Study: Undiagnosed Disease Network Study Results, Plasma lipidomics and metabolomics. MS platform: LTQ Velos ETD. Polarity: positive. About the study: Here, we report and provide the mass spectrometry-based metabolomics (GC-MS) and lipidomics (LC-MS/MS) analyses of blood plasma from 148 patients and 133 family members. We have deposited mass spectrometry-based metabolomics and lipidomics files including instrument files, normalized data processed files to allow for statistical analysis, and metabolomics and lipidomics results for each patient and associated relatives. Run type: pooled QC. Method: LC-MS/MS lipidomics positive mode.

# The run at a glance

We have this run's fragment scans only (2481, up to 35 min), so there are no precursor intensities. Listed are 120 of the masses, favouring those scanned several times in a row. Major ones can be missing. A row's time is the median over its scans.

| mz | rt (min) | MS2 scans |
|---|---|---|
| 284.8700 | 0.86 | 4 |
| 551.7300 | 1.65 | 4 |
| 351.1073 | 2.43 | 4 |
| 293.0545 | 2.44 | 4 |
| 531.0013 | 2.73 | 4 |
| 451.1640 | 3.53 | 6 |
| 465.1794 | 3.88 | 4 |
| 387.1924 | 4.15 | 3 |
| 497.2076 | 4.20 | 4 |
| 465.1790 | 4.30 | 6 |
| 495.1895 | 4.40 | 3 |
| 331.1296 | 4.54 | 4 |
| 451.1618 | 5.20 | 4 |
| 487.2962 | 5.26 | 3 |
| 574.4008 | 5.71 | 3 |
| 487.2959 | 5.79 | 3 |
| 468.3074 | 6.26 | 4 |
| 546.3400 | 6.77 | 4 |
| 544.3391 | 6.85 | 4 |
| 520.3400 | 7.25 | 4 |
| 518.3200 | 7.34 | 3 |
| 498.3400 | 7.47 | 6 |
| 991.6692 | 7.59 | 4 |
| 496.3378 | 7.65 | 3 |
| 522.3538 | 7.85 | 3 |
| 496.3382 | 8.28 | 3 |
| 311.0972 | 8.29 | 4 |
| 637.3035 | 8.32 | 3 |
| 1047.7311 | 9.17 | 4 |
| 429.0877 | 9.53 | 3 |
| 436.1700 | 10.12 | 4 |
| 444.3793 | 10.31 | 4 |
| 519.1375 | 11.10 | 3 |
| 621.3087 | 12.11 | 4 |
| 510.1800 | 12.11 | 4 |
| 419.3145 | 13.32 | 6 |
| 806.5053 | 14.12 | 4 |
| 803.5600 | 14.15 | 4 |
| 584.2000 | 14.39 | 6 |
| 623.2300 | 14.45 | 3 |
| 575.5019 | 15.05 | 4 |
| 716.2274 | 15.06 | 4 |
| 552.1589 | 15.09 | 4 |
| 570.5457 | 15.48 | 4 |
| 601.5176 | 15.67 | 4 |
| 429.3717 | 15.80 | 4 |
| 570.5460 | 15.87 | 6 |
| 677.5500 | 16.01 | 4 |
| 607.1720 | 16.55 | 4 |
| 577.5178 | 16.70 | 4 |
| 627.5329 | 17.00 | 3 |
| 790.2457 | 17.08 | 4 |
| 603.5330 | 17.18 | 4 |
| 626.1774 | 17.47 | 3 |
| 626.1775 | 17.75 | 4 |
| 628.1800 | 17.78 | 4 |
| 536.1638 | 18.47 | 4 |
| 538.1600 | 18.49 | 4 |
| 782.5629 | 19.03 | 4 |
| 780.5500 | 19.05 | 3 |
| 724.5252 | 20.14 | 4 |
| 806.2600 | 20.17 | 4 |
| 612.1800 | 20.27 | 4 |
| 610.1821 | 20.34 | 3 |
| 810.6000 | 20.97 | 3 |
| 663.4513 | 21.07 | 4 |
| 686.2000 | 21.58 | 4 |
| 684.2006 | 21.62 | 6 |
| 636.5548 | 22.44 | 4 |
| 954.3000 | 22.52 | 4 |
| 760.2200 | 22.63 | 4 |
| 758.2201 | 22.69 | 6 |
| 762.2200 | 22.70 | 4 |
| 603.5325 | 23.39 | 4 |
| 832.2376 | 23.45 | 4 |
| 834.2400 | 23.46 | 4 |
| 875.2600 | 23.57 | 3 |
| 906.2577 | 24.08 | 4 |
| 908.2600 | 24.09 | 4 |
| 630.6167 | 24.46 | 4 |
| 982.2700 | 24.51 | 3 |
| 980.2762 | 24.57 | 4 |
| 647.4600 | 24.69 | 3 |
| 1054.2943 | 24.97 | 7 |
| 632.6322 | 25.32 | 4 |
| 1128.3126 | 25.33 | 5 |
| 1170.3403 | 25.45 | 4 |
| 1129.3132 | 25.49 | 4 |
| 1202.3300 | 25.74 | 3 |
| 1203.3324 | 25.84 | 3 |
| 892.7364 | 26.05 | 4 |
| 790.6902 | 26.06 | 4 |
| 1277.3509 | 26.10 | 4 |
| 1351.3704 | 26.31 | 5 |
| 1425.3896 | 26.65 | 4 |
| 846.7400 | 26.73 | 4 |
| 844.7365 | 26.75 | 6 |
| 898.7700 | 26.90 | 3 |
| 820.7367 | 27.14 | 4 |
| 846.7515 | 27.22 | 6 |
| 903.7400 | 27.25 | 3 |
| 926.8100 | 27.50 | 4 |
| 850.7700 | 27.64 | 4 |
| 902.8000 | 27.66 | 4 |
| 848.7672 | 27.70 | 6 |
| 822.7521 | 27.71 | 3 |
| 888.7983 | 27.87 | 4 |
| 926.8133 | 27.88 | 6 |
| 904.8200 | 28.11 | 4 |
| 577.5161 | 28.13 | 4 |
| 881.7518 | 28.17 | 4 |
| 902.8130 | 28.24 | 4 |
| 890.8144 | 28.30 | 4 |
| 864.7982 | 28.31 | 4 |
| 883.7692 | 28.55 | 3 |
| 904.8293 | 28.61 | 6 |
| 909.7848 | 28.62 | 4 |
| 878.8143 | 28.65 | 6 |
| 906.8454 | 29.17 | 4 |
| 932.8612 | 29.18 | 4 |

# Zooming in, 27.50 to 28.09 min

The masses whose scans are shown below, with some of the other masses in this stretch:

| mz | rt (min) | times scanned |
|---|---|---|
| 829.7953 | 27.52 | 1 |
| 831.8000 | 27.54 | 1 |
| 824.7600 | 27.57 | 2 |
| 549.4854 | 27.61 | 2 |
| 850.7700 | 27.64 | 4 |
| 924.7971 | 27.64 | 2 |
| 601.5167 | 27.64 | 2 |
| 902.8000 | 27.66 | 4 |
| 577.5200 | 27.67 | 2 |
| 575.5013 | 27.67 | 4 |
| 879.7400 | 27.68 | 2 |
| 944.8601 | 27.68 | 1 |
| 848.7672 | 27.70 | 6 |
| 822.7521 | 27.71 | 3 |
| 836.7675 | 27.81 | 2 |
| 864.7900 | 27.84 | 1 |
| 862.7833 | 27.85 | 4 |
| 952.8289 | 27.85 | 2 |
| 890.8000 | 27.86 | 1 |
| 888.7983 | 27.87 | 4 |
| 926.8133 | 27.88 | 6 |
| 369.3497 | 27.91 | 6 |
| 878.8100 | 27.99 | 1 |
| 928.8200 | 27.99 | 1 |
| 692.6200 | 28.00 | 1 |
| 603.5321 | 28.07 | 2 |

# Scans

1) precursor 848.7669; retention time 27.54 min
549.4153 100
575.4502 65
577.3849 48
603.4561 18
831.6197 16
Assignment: Ion formula probably C53H102NO6+. This scan alone may not settle the call. Much of the strong signal is not assigned to this ion.

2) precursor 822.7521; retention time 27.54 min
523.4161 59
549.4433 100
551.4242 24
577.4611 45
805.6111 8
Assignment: Ion formula probably C51H100NO6+. Much of the strong signal is not assigned to this ion.

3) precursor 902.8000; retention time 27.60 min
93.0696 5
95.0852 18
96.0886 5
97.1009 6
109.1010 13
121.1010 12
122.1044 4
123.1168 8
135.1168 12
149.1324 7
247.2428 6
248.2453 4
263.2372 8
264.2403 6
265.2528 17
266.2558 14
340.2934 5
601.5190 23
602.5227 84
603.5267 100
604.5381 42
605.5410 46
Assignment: By mass alone: 135.1168 C10H15+, 123.1168 C9H15+, 121.1010 C9H13+, 109.1010 C8H13+, 95.0852 C7H11+.

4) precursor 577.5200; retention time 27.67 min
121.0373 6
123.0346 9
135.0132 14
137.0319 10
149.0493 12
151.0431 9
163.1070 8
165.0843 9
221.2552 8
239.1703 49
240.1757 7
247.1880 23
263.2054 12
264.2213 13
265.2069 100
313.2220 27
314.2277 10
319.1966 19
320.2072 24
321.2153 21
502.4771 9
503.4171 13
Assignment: Composition C37H69O4+; not identified further. This scan alone may not settle the call. Much of the strong signal is not assigned to this ion.

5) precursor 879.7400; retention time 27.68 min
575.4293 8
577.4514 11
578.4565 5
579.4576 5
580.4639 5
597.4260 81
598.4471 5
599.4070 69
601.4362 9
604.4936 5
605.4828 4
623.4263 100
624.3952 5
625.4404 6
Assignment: Composition C55H100NaO6+; not identified further. This scan alone may not settle the call. Much of the strong signal is not assigned to this ion.

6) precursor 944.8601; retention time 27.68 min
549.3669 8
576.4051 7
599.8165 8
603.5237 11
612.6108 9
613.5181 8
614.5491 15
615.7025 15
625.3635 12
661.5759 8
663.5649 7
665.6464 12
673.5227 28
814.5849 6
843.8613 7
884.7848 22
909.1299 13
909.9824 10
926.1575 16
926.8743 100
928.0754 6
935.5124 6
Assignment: Fragment formulas: 661.5759 C42H77O5+, 614.5491 C40H72NO3+. Ion formula probably C60H114NO6+.

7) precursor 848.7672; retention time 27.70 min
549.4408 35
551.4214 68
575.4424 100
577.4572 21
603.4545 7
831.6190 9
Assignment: Composition C53H102NO6+; not identified further. This scan alone may not settle the call. Much of the strong signal is not assigned to this ion.

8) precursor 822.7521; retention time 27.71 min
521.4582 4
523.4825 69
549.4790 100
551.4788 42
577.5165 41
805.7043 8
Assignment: Ion formula probably C51H100NO6+. This scan alone may not settle the call.

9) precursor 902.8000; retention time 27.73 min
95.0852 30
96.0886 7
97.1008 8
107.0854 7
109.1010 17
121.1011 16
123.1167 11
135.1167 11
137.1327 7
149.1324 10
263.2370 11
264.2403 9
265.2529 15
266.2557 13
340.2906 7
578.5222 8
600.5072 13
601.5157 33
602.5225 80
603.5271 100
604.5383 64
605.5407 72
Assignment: By mass alone: 135.1167 C10H15+, 123.1167 C9H15+, 121.1011 C9H13+, 109.1010 C8H13+, 95.0852 C7H11+.

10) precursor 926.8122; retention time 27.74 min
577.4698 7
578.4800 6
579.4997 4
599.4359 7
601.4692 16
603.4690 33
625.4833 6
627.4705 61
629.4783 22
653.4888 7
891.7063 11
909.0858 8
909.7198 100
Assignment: Composition C59H108NO6+; not identified further. This scan alone may not settle the call. Much of the strong signal is not assigned to this ion.

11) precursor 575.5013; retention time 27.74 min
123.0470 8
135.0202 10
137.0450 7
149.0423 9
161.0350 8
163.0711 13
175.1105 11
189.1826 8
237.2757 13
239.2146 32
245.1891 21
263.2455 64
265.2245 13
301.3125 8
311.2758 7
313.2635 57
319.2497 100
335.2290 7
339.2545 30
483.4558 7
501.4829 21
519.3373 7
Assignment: Ion formula probably C37H67O4+. This scan alone may not settle the call. Much of the strong signal is not assigned to this ion.

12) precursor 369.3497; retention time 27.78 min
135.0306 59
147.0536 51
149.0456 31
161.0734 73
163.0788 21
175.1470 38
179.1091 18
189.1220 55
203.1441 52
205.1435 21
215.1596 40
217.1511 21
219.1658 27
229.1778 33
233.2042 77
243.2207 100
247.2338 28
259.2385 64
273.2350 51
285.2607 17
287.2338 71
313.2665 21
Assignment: Composition C27H45+; not identified further. This scan alone may not settle the call. Much of the strong signal is not assigned to this ion.

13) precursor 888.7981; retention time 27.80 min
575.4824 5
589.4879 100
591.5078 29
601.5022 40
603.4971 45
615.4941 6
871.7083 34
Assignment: Composition C56H106NO6+; not identified further. This scan alone may not settle the call.

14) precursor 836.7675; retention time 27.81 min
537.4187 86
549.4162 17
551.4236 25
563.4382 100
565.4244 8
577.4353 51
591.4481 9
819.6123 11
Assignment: Composition C52H102NO6+; not identified further. This scan alone may not settle the call. Much of the strong signal is not assigned to this ion.

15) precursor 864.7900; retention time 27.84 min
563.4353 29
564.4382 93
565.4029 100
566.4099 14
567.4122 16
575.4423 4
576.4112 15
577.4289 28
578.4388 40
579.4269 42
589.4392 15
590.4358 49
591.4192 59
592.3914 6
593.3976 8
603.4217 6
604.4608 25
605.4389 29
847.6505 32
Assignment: Ion formula probably C54H104NO6+. The selected precursor is its M+2 isotope peak.

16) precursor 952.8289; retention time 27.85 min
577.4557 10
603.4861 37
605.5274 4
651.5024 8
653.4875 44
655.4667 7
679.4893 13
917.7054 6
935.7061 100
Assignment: Ion formula probably C61H110NO6+. Much of the strong signal is not assigned to this ion.

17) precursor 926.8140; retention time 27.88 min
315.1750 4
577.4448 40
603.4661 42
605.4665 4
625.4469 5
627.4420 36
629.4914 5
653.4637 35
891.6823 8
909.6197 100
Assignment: Assigned ions: 577.4448 C35H61O6+, 315.1750 C23H23O+. Ion formula probably C59H108NO6+. Much of the strong signal is not assigned to this ion.

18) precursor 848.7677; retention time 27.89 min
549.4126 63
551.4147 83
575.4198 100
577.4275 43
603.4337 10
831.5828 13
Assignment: Ion formula probably C53H102NO6+. Much of the strong signal is not assigned to this ion.

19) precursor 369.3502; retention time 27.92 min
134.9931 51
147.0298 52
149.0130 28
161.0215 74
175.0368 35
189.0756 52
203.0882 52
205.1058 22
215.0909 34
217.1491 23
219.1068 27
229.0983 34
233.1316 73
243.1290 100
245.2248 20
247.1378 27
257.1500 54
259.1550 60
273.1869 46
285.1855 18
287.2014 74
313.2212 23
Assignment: Composition C27H45+; not identified further. This scan alone may not settle the call. Much of the strong signal is not assigned to this ion.

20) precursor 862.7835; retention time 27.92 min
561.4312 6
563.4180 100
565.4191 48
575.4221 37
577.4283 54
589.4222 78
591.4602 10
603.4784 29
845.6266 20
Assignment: Ion formula probably C54H104NO6+. This scan alone may not settle the call. Much of the strong signal is not assigned to this ion.

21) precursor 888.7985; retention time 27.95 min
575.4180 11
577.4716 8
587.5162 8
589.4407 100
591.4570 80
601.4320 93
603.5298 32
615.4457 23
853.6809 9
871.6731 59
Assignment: Composition C56H106NO6+; not identified further. This scan alone may not settle the call. Much of the strong signal is not assigned to this ion.

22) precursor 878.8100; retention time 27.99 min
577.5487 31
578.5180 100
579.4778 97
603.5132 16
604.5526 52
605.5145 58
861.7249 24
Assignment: Ion formula probably C55H106NO6+. The selected precursor is its M+2 isotope peak.

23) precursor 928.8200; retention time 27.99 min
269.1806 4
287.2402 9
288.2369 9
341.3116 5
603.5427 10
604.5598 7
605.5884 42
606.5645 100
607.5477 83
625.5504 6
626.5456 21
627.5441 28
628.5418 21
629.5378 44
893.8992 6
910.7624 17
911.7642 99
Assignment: Composition C59H108NO6+; not identified further. The selected precursor is its M+2 isotope peak.

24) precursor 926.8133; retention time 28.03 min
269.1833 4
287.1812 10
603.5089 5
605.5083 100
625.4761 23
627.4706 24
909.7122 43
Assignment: Composition C59H108NO6+; not identified further. This scan alone may not settle the call.

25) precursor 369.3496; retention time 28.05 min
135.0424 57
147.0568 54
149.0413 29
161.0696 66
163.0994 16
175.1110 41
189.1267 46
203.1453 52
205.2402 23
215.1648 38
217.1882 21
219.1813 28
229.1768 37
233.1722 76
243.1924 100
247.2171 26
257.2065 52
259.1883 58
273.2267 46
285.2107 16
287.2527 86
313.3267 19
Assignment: Composition C27H45+; not identified further. This scan alone may not settle the call. Much of the strong signal is not assigned to this ion.

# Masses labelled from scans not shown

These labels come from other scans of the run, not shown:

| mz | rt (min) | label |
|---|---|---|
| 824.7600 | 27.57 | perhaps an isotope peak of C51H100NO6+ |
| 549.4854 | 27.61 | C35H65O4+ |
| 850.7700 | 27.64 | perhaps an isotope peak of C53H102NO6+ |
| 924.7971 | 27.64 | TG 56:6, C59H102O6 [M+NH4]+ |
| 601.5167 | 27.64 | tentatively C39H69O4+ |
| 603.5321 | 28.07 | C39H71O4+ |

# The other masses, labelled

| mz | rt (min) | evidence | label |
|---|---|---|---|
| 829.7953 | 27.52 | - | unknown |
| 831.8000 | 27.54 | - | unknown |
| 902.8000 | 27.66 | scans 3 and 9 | unknown |
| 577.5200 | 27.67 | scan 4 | probably C37H69O4+ (the spectrum may be mixed) |
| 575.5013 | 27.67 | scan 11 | tentatively C37H67O4+ (the spectrum may be mixed) |
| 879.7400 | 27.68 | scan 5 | probably C55H100NaO6+ (the spectrum may be mixed) |
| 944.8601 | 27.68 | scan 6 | tentatively C60H114NO6+ |
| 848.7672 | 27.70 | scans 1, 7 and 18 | tentatively C53H102NO6+ (the spectrum may be mixed) |
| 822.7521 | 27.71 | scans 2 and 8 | tentatively C51H100NO6+ (the spectrum may be mixed) |
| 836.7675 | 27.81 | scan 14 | probably C52H102NO6+ (the spectrum may be mixed) |
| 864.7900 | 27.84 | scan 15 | perhaps an isotope peak of C54H104NO6+ |
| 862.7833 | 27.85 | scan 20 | tentatively C54H104NO6+ (the spectrum may be mixed) |
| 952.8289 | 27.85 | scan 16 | tentatively C61H110NO6+ (the spectrum may be mixed) |
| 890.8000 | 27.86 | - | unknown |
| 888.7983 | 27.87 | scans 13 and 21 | probably C56H106NO6+ |
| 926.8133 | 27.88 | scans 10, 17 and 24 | probably C59H108NO6+ (the spectrum may be mixed) |
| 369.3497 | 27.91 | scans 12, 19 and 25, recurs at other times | probably C27H45+ (the spectrum may be mixed) (perhaps background, or a peak's tail) |
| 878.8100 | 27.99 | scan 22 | perhaps an isotope peak of C55H106NO6+ |
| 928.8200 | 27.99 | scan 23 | perhaps an isotope peak of C59H108NO6+ |
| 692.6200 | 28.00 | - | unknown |